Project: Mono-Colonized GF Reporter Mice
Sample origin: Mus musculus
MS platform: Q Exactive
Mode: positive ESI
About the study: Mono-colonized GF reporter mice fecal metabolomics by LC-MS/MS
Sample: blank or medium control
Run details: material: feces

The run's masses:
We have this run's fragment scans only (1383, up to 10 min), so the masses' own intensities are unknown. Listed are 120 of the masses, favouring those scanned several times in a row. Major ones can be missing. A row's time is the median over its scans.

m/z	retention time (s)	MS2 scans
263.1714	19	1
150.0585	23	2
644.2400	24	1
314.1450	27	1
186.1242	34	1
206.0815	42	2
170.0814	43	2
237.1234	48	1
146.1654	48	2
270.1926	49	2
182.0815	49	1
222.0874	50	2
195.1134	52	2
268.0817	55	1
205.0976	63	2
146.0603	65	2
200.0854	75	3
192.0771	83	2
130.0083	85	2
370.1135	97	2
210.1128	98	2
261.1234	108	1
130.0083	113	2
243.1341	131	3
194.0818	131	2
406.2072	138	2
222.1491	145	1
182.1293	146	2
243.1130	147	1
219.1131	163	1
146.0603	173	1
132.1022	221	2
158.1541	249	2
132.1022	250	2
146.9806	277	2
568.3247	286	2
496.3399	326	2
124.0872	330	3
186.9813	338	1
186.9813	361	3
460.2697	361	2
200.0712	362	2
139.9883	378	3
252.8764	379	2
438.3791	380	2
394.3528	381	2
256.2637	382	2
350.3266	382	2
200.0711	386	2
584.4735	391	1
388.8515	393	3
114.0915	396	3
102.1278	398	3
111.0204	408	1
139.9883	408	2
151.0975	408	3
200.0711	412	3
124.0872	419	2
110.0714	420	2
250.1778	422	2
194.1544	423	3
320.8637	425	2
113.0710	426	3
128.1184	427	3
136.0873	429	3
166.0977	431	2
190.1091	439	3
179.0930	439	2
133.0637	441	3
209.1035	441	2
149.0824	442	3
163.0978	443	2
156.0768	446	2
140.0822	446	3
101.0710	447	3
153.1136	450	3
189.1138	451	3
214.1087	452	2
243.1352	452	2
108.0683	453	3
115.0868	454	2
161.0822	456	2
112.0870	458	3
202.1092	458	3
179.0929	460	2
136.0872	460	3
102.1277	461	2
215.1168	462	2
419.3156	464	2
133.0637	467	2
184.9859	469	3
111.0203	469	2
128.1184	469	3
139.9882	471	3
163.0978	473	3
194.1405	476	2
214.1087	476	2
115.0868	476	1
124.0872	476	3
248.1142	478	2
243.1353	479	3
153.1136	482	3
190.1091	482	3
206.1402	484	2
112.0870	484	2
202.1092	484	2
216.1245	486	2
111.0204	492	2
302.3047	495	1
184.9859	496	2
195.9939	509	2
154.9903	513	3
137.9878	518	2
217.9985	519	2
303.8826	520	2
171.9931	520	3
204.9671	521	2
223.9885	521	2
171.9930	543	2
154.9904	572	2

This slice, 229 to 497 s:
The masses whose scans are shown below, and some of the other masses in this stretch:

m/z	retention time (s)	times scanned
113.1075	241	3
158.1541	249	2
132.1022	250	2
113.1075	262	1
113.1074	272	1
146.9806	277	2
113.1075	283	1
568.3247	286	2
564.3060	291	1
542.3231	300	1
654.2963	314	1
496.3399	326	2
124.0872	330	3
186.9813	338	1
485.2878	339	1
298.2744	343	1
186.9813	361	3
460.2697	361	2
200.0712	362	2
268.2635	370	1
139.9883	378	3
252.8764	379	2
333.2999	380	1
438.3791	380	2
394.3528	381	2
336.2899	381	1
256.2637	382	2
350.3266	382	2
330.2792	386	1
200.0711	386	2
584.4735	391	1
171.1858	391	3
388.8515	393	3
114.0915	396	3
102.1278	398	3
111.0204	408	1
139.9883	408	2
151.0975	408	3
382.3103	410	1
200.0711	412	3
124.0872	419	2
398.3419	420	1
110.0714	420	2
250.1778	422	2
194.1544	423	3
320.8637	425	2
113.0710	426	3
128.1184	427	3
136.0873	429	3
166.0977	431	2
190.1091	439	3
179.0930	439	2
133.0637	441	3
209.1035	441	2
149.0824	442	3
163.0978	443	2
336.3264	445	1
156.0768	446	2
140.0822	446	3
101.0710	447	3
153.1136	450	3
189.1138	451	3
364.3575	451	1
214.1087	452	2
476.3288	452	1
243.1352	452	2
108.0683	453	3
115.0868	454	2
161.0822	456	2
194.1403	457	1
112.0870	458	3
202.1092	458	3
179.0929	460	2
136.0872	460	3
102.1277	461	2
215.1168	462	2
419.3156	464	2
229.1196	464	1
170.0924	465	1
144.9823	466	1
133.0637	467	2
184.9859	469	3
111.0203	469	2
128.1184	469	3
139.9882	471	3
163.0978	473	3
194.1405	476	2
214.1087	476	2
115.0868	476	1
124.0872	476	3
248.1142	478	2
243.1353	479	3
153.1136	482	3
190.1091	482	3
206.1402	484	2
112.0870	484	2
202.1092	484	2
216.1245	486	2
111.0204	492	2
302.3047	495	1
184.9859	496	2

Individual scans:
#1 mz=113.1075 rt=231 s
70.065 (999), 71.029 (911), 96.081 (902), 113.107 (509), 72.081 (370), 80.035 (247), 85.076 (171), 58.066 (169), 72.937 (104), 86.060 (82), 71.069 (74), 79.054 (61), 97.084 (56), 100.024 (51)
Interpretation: Ion formula C6H13N2+; adduct and structure open. (p = 1.00).
Peaks: 58.066 C3H8N+ (loss of C3H5N); 70.065 C4H8N+ (loss of C2H5N); 72.081 C4H10N+ (loss of C2H3N); 85.076 C4H9N2+ (loss of C2H4); 96.081 C6H10N+ (loss of NH3); 113.107 C6H13N2+ precursor

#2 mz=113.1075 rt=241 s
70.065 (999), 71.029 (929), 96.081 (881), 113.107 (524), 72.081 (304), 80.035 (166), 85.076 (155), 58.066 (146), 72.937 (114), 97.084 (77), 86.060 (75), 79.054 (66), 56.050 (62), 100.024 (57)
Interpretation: Ion formula C6H13N2+; adduct and structure open. (p = 1.00).
Peaks: 56.050 C3H6N+ (loss of C3H7N); 58.066 C3H8N+ (loss of C3H5N); 70.065 C4H8N+ (loss of C2H5N); 72.081 C4H10N+ (loss of C2H3N); 85.076 C4H9N2+ (loss of C2H4); 96.081 C6H10N+ (loss of NH3); 113.107 C6H13N2+ precursor

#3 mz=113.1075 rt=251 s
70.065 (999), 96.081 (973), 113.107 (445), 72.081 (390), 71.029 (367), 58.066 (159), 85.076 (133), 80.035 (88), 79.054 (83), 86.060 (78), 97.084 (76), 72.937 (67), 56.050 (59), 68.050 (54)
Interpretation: Ion formula C6H13N2+; adduct and structure open. (p = 1.00).
Peaks: 56.050 C3H6N+ (loss of C3H7N); 58.066 C3H8N+ (loss of C3H5N); 68.050 C4H6N+ (loss of C2H7N); 70.065 C4H8N+ (loss of C2H5N); 72.081 C4H10N+ (loss of C2H3N); 85.076 C4H9N2+ (loss of C2H4); 96.081 C6H10N+ (loss of NH3); 113.107 C6H13N2+ precursor

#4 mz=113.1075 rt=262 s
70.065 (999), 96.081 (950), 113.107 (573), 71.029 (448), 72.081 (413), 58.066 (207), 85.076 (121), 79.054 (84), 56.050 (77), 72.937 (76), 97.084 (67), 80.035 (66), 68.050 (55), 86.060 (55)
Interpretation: Ion formula C6H13N2+; adduct and structure open. (p = 1.00).
Peaks: 56.050 C3H6N+ (loss of C3H7N); 58.066 C3H8N+ (loss of C3H5N); 68.050 C4H6N+ (loss of C2H7N); 70.065 C4H8N+ (loss of C2H5N); 72.081 C4H10N+ (loss of C2H3N); 85.076 C4H9N2+ (loss of C2H4); 96.081 C6H10N+ (loss of NH3); 113.107 C6H13N2+ precursor

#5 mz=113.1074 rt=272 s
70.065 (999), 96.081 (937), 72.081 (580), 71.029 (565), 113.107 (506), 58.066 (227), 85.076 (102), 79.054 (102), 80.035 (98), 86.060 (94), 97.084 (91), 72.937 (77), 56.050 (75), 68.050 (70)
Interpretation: Ion formula C6H13N2+; adduct and structure open. (p = 1.00).
Peaks: 56.050 C3H6N+ (loss of C3H7N); 58.066 C3H8N+ (loss of C3H5N); 68.050 C4H6N+ (loss of C2H7N); 70.065 C4H8N+ (loss of C2H5N); 72.081 C4H10N+ (loss of C2H3N); 85.076 C4H9N2+ (loss of C2H4); 96.081 C6H10N+ (loss of NH3); 113.107 C6H13N2+ precursor

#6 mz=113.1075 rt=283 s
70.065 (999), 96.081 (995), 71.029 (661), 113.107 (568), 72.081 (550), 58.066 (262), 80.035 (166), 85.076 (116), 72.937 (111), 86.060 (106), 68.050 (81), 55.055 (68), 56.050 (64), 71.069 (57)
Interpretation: Ion formula C6H13N2+; adduct and structure open. (p = 1.00).
Peaks: 55.055 C4H7+ (loss of C2H6N2); 56.050 C3H6N+ (loss of C3H7N); 58.066 C3H8N+ (loss of C3H5N); 68.050 C4H6N+ (loss of C2H7N); 70.065 C4H8N+ (loss of C2H5N); 72.081 C4H10N+ (loss of C2H3N); 85.076 C4H9N2+ (loss of C2H4); 96.081 C6H10N+ (loss of NH3); 113.107 C6H13N2+ precursor

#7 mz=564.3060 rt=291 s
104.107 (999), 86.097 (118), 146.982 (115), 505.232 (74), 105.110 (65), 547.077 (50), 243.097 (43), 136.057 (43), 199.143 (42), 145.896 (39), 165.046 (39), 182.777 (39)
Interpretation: Tentatively the lipid LPC 20:5 (C28H48NO7P, [M+Na]+). (p = 0.65).
Peaks: 86.097 C5H12N+; 104.107 C5H14NO+; 146.982 C2H5NaO4P+; 505.232 C25H39NaO7P+ (loss of C3H9N)

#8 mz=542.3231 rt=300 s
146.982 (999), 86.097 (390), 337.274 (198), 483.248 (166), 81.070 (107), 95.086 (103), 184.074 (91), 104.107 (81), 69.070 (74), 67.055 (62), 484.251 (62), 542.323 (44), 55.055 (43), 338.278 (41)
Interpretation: C26H50NNaO7P+; most likely C26H50NO7P as [M+Na]+. No structure assigned. (p = 0.95). Class: Glycerophospholipids.
Peaks: 55.055 C4H7+; 67.055 C5H7+; 69.070 C5H9+; 81.070 C6H9+; 86.097 C5H12N+; 95.086 C7H11+; 104.107 C5H14NO+; 146.982 C2H5NaO4P+; 337.274 C21H37O3+; 483.248 C23H41NaO7P+ (loss of C3H9N); 542.323 C26H50NNaO7P+ precursor

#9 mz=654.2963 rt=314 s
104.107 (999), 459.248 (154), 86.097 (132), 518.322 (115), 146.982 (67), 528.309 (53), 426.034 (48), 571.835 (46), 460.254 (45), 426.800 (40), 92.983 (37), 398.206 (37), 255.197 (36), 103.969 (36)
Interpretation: By mass alone: 104.107 C5H14NO+, 86.097 C5H12N+.

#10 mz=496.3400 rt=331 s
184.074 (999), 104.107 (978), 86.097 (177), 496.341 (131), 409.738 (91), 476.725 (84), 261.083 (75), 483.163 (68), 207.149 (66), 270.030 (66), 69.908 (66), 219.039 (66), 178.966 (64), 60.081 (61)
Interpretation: [M+H]+ of LPC 16:0, C24H50NO7P (rule-based lipid annotation).
Peaks: 60.081 C3H10N+; 86.097 C5H12N+; 104.107 C5H14NO+; 184.074 C5H15NO4P+; 496.341 C24H51NO7P+ precursor

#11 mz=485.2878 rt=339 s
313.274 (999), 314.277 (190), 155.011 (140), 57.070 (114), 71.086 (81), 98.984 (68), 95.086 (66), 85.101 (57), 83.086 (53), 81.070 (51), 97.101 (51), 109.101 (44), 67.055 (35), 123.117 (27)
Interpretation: [M+H]+ of C22H45O9P. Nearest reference: LPG 16:0; the fit is partial. Branching and the place of the chain on the backbone are not determined.
Peaks: 109.101 C8H13+; 155.011 C3H8O5P+; 313.274 C19H37O3+

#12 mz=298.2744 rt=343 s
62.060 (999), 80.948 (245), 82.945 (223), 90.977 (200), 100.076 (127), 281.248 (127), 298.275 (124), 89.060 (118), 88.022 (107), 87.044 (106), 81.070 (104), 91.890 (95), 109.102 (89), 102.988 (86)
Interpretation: Fragments are those of a N-acylethanolamine. Mass fits NAE 16:1, C18H35NO2, as [M+H]+.
Peaks: 62.060 C2H8NO+; 81.070 C6H9+; 87.044 C4H7O2+; 100.076 C5H10NO+; 109.102 C8H13+; 281.248 C18H33O2+ (loss of NH3); 298.275 C18H36NO2+ precursor

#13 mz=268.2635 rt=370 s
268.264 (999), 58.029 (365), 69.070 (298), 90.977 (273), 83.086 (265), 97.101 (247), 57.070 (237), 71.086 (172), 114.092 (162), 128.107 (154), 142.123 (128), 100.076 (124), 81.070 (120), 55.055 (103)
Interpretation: Ion formula C17H34NO+; adduct and structure open. (p = 1.00). Class: Fatty Acyls.
Peaks: 55.055 C4H7+; 57.070 C4H9+; 58.029 C2H4NO+; 69.070 C5H9+; 71.086 C5H11+; 81.070 C6H9+; 83.086 C6H11+; 97.101 C7H13+; 100.076 C5H10NO+; 114.092 C6H12NO+; 128.107 C7H14NO+; 142.123 C8H16NO+; 268.264 C17H34NO+ precursor

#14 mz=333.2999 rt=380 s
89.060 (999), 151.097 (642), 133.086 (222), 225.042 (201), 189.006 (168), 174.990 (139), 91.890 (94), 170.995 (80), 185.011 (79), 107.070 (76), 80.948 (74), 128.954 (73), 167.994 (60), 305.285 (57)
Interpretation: [M+H]+ of C19H40O4; a weak lead is 2-[2-(2-tridecoxyethoxy)ethoxy]ethanol, CCCCCCCCCCCCCOCCOCCOCCO or something close to it. (p = 0.63). Class: Organooxygen compounds.
Peaks: 107.070 C4H11O3+; 151.097 C6H15O4+

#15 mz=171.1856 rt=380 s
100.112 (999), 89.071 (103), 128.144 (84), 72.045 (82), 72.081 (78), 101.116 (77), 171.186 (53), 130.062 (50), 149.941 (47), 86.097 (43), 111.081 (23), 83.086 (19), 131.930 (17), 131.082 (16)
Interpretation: C10H23N2+; most likely C10H22N2 as [M+H]+. No structure assigned. (p = 0.90).
Peaks: 72.081 C4H10N+ (loss of C6H13N); 86.097 C5H12N+ (loss of C5H11N); 100.112 C6H14N+ (loss of C4H9N); 128.144 C8H18N+ (loss of C2H5N); 171.186 C10H23N2+ precursor

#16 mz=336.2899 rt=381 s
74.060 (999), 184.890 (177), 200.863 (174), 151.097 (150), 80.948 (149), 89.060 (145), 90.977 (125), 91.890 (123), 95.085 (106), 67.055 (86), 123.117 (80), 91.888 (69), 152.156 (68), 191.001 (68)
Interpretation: Ion formula C21H38NO2+; adduct and structure open. (p = 0.99).
Peaks: 67.055 C5H7+; 74.060 C3H8NO+; 95.085 C7H11+; 123.117 C9H15+

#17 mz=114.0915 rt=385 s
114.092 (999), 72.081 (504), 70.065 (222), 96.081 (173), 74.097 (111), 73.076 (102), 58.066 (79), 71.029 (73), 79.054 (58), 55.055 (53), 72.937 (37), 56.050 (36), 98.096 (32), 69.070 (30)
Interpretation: Ion formula C6H12NO+; adduct and structure open. (p = 1.00).
Peaks: 55.055 C4H7+ (loss of C2H5NO); 56.050 C3H6N+ (loss of C3H6O); 58.066 C3H8N+ (loss of C3H4O); 69.070 C5H9+ (loss of CH3NO); 70.065 C4H8N+ (loss of C2H4O); 72.081 C4H10N+ (loss of C2H2O); 79.054 C6H7+ (loss of H2O + NH3); 96.081 C6H10N+ (loss of H2O); 114.092 C6H12NO+ precursor

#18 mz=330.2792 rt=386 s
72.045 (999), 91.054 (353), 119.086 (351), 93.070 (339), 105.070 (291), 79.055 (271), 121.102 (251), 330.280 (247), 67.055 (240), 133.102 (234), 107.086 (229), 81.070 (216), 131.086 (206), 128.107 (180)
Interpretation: Ion formula C22H36NO+; adduct and structure open. (p = 0.99).
Peaks: 67.055 C5H7+; 72.045 C3H6NO+; 79.055 C6H7+; 81.070 C6H9+; 91.054 C7H7+; 93.070 C7H9+; 105.070 C8H9+; 107.086 C8H11+; 119.086 C9H11+; 121.102 C9H13+; 128.107 C7H14NO+; 131.086 C10H11+; 133.102 C10H13+; 330.280 C22H36NO+ precursor

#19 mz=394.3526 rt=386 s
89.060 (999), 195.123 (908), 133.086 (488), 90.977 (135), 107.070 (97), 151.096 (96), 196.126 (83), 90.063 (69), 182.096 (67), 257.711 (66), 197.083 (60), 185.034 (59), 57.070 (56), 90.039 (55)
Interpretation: C21H48NO5+; most likely C21H44O5 as [M+NH4]+. No structure assigned. (p = 0.96). Class: Organooxygen compounds.
Peaks: 57.070 C4H9+; 107.070 C4H11O3+; 151.096 C6H15O4+; 195.123 C8H19O5+
Possible structures for C21H44O5 [M+NH4]+ (probability): 2-[2-[2-(2-tridecoxyethoxy)ethoxy]ethoxy]ethanol, CCCCCCCCCCCCCOCCOCCOCCOCCO, p=0.13; 2-[2-[2-(2-tridecan-7-yloxyethoxy)ethoxy]ethoxy]ethanol, CCCCCCC(CCCCCC)OCCOCCOCCOCCO, p=0.06; CCCCCCCCCCCC(C)OCCOCCOCCOCCO (in silico), p=0.04; other, p=0.77

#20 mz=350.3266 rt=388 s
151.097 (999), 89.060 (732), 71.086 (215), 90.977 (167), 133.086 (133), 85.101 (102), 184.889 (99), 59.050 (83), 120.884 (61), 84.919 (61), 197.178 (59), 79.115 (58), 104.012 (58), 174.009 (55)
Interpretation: Comes out with scan 14, and together they fit one molecule, C19H40O4, as [M+H]+ there and [M+NH4]+ here. That would make the ion C19H44NO4+.
Peaks: 59.050 C3H7O+; 71.086 C5H11+; 85.101 C6H13+; 151.097 C6H15O4+
Possible structures for C19H40O4 [M+NH4]+ (probability): 2-[2-(2-tridecoxyethoxy)ethoxy]ethanol, CCCCCCCCCCCCCOCCOCCOCCO, p=0.50; 2-[2-(2-tridecan-2-yloxyethoxy)ethoxy]ethanol, CCCCCCCCCCCC(C)OCCOCCOCCO, p=0.09; other, p=0.41

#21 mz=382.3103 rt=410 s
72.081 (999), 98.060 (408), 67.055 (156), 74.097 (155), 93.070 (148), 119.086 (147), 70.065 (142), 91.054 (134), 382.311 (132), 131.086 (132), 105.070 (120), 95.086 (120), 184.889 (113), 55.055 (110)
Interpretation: Tentatively the lipid FA 22:6 amide of pyrrolidine (C26H39NO, [M+H]+). (p = 0.80).
Peaks: 55.055 C4H7+; 67.055 C5H7+; 70.065 C4H8N+; 72.081 C4H10N+; 74.097 C4H12N+; 91.054 C7H7+; 93.070 C7H9+; 95.086 C7H11+; 98.060 C5H8NO+; 105.070 C8H9+; 119.086 C9H11+; 131.086 C10H11+; 382.311 C26H40NO+ precursor

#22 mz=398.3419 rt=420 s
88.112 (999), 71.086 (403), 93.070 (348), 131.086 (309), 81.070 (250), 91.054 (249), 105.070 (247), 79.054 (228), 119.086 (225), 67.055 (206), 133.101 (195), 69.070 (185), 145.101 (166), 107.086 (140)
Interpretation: [M+H]+ of *NCCCCC with * = one 22:6 acyl chain, C27H43NO; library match, given at the level the spectrum supports.
Peaks: 67.055 C5H7+; 69.070 C5H9+; 71.086 C5H11+; 79.054 C6H7+; 81.070 C6H9+; 88.112 C5H14N+; 91.054 C7H7+; 93.070 C7H9+; 105.070 C8H9+; 107.086 C8H11+; 119.086 C9H11+; 131.086 C10H11+; 133.101 C10H13+; 145.101 C11H13+

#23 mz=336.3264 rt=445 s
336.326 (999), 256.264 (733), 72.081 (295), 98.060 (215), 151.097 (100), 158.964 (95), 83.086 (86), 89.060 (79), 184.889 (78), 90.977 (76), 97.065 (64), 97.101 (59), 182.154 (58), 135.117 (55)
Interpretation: Tentatively the lipid FA 18:1 amide of pyrrolidine (C22H41NO, [M+H]+). (p = 0.56).
Peaks: 72.081 C4H10N+; 83.086 C6H11+; 97.065 C6H9O+; 97.101 C7H13+; 98.060 C5H8NO+; 135.117 C10H15+; 182.154 C11H20NO+; 256.264 C16H34NO+ (loss of C6H8); 336.326 C22H42NO+ precursor

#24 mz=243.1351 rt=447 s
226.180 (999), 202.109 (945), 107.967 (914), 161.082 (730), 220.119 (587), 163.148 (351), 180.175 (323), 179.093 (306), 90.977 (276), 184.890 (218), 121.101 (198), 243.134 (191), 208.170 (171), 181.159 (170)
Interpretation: Ion formula C12H15N6+; adduct and structure open. This ion alone may not settle the call. Much of the strong signal is not assigned to this ion.

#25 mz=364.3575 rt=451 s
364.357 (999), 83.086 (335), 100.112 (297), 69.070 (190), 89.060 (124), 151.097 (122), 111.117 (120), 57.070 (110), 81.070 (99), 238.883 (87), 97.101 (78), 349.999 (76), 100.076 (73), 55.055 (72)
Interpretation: Ion formula C24H46NO+; adduct and structure open. This scan alone may not settle the call. (p = 0.95).
Peaks: 55.055 C4H7+; 57.070 C4H9+; 69.070 C5H9+; 81.070 C6H9+; 83.086 C6H11+; 97.101 C7H13+; 100.076 C5H10NO+; 100.112 C6H14N+; 111.117 C8H15+; 364.357 C24H46NO+ precursor

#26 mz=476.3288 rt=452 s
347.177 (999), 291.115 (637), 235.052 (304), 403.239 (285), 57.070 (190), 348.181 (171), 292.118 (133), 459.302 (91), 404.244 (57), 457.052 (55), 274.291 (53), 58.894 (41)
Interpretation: [M+NH4]+ of C28H43O3P; best candidate, uncertain: bis(2,4-ditert-butylphenyl) hydrogen phosphite, CC(C)(C)c1ccc(OP(O)Oc2ccc(C(C)(C)C)cc2C(C)(C)C)c(C(C)(C)C)c1. (p = 0.59).
Peaks: 57.070 C4H9+; 235.052 C12H12O3P+; 291.115 C16H20O3P+; 347.177 C20H28O3P+; 403.239 C24H36O3P+ (loss of C4H11N); 459.302 C28H44O3P+ (loss of NH3)
Possible structures for C28H43O3P [M+NH4]+ (probability): bis(2,4-ditert-butylphenyl) hydrogen phosphite, CC(C)(C)c1ccc(OP(O)Oc2ccc(C(C)(C)C)cc2C(C)(C)C)c(C(C)(C)C)c1, p=0.59; other, p=0.41

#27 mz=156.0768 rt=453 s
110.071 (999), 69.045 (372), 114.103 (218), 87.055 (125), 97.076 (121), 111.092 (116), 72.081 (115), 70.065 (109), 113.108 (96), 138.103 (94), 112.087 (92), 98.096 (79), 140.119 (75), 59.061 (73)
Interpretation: [M+H]+ of C6H9N3O2; best candidate, uncertain: histidine, NC(Cc1c[nH]cn1)C(=O)O. (p = 0.63).
Peaks: 59.061 C2H7N2+ (loss of C4H3NO2); 69.045 C3H5N2+ (loss of C3H5NO2); 70.065 C4H8N+ (loss of C2H2N2O2); 72.081 C4H10N+ (loss of C2N2O2); 87.055 C3H7N2O+ (loss of C3H3NO); 97.076 C5H9N2+ (loss of CHNO2); 110.071 C5H8N3+ (loss of CH2O2); 112.087 C5H10N3+ (loss of CO2)
Possible structures for C6H9N3O2 [M+H]+ (probability): histidine, NC(Cc1c[nH]cn1)C(=O)O, p=0.63; other, p=0.37

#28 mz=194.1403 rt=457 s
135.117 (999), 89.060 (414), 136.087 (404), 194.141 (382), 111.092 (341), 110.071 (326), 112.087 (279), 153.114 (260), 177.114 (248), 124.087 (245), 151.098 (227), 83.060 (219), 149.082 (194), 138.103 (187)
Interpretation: Ion formula C9H16N5+; adduct and structure open. This ion alone may not settle the call. (p = 0.96).
Peaks: 83.060 C4H7N2+; 110.071 C5H8N3+ (loss of C4H8N2); 111.092 C6H11N2+ (loss of C3H5N3); 112.087 C5H10N3+ (loss of C4H6N2); 124.087 C6H10N3+ (loss of C3H6N2); 136.087 C7H10N3+ (loss of C2H6N2); 138.103 C7H12N3+ (loss of C2H4N2); 149.082 C7H9N4+ (loss of C2H7N); 151.098 C7H11N4+ (loss of C2H5N); 153.114 C7H13N4+ (loss of C2H3N); 194.141 C9H16N5+ precursor

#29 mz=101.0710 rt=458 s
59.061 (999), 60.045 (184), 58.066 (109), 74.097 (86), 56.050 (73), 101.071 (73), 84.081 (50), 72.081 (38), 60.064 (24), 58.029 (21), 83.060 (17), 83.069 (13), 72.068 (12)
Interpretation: C4H9N2O+; most likely C4H8N2O as [M+H]+. No structure assigned. (p = 0.81).
Peaks: 56.050 C3H6N+ (loss of CH3NO); 58.066 C3H8N+ (loss of HNCO); 59.061 C2H7N2+ (loss of C2H2O); 60.045 C2H6NO+ (loss of C2H3N); 101.071 C4H9N2O+ precursor

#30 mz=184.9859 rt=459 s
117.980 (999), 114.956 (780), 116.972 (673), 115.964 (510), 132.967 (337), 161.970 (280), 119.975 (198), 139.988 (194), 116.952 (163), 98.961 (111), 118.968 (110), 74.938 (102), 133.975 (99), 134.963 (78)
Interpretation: Likely inorganic or metal-containing ion. This scan alone may not settle the call. (p = 0.78)

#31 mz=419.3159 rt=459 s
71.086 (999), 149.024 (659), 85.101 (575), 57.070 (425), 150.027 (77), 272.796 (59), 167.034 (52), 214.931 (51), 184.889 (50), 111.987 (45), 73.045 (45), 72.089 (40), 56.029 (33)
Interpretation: Tentative formulas, best first: C26H43O4+ 0.81. The first would be C26H42O4 as [M+H]+. Under C26H43O4+: assigned ions: 167.034 C8H7O4+, 149.024 C8H5O3+, 85.101 C6H13+, 71.086 C5H11+, 57.070 C4H9+.

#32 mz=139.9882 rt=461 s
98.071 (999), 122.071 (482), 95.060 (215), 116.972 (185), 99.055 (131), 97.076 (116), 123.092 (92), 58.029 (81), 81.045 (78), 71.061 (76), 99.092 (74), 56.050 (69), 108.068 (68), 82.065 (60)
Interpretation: Unknown.

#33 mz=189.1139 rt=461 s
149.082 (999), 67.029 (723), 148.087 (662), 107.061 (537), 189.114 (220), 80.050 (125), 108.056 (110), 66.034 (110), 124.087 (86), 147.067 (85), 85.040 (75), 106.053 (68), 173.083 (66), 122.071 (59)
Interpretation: Best ion formula, uncertain: C10H13N4+. (p = 0.69).
Peaks: 66.034 C4H4N+; 67.029 C3H3N2+; 80.050 C5H6N+; 107.061 C6H7N2+ (loss of C4H6N2); 108.056 C5H6N3+ (loss of C5H7N); 122.071 C6H8N3+ (loss of C4H5N); 124.087 C6H10N3+ (loss of C4H3N); 147.067 C7H7N4+ (loss of C3H6); 148.087 C8H10N3+ (loss of C2H3N); 149.082 C7H9N4+ (loss of C3H4); 173.083 C9H9N4+ (loss of CH4); 189.114 C10H13N4+ precursor

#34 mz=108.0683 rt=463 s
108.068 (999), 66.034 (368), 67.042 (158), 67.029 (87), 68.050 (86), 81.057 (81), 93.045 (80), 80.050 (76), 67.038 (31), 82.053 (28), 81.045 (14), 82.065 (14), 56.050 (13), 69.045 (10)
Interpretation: Precursor loses HCN to 81.057. By mass alone: 93.045 C5H5N2+, 80.050 C5H6N+, 68.050 C4H6N+, 67.029 C3H3N2+, 66.034 C4H4N+.

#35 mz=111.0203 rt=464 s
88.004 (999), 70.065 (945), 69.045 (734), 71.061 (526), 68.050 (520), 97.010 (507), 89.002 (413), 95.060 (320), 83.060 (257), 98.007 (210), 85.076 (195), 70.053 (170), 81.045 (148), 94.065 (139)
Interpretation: Unknown.

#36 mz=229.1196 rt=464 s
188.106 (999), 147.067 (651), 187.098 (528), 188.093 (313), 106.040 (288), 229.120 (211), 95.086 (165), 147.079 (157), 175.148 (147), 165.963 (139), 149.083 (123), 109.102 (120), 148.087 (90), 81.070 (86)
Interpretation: Best ion formula, uncertain: C11H13N6+. The call may need more than this one scan. (p = 0.68).
Peaks: 81.070 C6H9+; 95.086 C7H11+; 106.040 C5H4N3+; 147.067 C7H7N4+ (loss of C4H6N2); 147.079 C8H9N3+•; 148.087 C8H10N3+ (loss of C3H3N3); 149.083 C7H9N4+ (loss of C4H4N2); 187.098 C10H11N4+ (loss of CH2N2); 188.093 C9H10N5+ (loss of C2H3N); 188.106 C10H12N4+•; 229.120 C11H13N6+ precursor

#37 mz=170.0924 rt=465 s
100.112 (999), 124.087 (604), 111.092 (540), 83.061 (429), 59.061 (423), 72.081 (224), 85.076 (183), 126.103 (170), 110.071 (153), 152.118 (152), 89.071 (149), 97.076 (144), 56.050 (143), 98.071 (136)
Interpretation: C7H12N3O2+; most likely C7H11N3O2 as [M+H]+. No structure assigned. (p = 0.80).
Peaks: 56.050 C3H6N+; 59.061 C2H7N2+; 72.081 C4H10N+ (loss of C3H2N2O2); 83.061 C4H7N2+ (loss of C3H5NO2); 85.076 C4H9N2+ (loss of C3H3NO2); 89.071 C3H9N2O+ (loss of C4H3NO); 97.076 C5H9N2+ (loss of C2H3NO2); 98.071 C4H8N3+ (loss of C3H4O2); 110.071 C5H8N3+ (loss of C2H4O2); 111.092 C6H11N2+ (loss of CHNO2); 124.087 C6H10N3+ (loss of CH2O2); 126.103 C6H12N3+ (loss of CO2)
Possible structures (probability): 1-Methyl-L-histidine, Cn1cnc(CC(N)C(=O)O)c1 as [M+H]+, p=0.06; 3-methylhistidine, C[n+]1c[nH]cc1CC(N)C(=O)O as [M+H]+, p=0.06; 2-(1H-imidazol-5-ylmethylamino)propanoic acid, CC(NCc1cnc[nH]1)C(=O)O as [M+H]+, p=0.04; other, p=0.84

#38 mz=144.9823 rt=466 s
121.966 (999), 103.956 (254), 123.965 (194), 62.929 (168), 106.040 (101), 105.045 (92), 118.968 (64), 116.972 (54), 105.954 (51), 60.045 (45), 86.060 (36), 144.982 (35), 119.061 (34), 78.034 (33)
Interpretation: Likely inorganic or metal-containing ion. (p = 0.80)

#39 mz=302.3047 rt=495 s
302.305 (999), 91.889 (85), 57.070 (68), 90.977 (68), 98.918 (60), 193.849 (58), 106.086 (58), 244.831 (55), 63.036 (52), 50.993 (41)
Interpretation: Ion formula C18H40NO2+; adduct and structure open. This scan alone may not settle the call.

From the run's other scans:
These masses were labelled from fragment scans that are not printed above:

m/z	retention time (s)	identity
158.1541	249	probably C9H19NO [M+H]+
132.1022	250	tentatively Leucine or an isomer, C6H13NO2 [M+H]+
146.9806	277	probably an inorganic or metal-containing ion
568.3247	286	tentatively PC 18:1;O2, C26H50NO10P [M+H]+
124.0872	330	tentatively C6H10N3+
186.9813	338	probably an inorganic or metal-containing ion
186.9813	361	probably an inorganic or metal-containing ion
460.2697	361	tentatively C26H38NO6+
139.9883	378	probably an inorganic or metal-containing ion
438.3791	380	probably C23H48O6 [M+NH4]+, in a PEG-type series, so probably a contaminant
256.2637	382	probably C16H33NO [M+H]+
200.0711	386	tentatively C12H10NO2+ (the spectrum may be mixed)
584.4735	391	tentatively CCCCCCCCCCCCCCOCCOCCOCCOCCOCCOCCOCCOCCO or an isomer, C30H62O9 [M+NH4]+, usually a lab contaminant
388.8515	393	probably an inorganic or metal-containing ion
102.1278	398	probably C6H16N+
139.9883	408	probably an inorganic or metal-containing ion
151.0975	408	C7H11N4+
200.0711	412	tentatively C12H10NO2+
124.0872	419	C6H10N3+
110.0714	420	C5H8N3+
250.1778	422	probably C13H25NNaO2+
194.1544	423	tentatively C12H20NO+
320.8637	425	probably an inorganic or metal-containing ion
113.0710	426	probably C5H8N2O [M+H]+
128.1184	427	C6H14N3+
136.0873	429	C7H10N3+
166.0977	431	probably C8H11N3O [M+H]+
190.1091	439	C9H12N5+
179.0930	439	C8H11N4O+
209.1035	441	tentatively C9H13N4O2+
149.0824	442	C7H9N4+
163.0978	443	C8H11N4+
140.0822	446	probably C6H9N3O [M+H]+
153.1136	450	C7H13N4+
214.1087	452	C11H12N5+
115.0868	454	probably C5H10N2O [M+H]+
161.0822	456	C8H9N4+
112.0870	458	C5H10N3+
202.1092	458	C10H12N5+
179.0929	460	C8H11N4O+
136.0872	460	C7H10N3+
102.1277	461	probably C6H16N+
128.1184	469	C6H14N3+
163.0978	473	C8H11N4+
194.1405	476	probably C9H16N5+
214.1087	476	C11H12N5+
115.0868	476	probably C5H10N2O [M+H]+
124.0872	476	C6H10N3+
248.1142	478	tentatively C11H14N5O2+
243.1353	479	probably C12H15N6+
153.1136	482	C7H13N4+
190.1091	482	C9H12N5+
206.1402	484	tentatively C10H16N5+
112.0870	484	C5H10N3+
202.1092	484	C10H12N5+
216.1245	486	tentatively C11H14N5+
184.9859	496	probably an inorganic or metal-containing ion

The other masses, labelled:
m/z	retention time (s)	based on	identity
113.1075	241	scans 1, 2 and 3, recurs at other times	C6H13N2+ (perhaps background, or a peak's tail)
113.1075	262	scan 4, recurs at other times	C6H13N2+ (perhaps background, or a peak's tail)
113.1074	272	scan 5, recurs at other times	C6H13N2+ (perhaps background, or a peak's tail)
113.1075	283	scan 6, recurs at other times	C6H13N2+ (perhaps background, or a peak's tail)
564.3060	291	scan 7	tentatively LPC 20:5, C28H48NO7P [M+Na]+
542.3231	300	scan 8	probably C26H50NO7P [M+Na]+
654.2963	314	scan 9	unknown
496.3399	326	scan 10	LPC 16:0, C24H50NO7P [M+H]+
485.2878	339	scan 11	tentatively LPG 16:0 or an isomer, C22H45O9P [M+H]+
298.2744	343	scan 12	NAE 16:1, C18H35NO2 [M+H]+
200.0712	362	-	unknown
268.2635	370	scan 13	C17H34NO+
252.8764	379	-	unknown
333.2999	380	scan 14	tentatively 2-[2-(2-tridecoxyethoxy)ethoxy]ethanol or an isomer, C19H40O4 [M+H]+, usually a lab contaminant
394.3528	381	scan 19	probably C21H44O5 [M+NH4]+, in a PEG-type series, so probably a contaminant
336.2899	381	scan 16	C21H38NO2+
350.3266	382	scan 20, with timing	probably [M+NH4]+ of the molecule that gives 333.2999 (tentatively 2-[2-(2-tridecoxyethoxy)ethoxy]ethanol or an isomer), usually a lab contaminant
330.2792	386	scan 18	C22H36NO+
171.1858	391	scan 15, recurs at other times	probably C10H22N2 [M+H]+ (perhaps background, or a peak's tail)
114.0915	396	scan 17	C6H12NO+
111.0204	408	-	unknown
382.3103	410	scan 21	tentatively FA 22:6 amide of pyrrolidine, C26H39NO [M+H]+
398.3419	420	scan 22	probably C27H43NO [M+H]+
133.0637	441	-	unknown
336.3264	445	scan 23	tentatively FA 18:1 amide of pyrrolidine, C22H41NO [M+H]+
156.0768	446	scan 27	tentatively histidine, C6H9N3O2 [M+H]+
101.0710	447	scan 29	probably C4H8N2O [M+H]+
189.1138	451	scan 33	tentatively C10H13N4+
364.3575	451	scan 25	probably C24H46NO+
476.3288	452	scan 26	tentatively bis(2,4-ditert-butylphenyl) hydrogen phosphite, C28H43O3P [M+NH4]+, usually a lab contaminant
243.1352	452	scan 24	probably C12H15N6+ (the spectrum may be mixed)
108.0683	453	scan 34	unknown
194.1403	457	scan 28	probably C9H16N5+
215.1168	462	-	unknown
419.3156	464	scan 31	unknown
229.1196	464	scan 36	tentatively C11H13N6+
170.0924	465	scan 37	probably C7H11N3O2 [M+H]+
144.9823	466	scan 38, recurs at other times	probably an inorganic or metal-containing ion (perhaps background, or a peak's tail)
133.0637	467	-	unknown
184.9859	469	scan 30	probably an inorganic or metal-containing ion
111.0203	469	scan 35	unknown
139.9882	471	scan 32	unknown
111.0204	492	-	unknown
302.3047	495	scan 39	probably C18H40NO2+

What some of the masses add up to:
- At 380 s, 2 masses probably come from one molecule, tentatively 2-[2-(2-tridecoxyethoxy)ethoxy]ethanol or an isomer (C19H40O4), usually a lab contaminant: 333.2999 [M+H]+ and 350.3266 [M+NH4]+.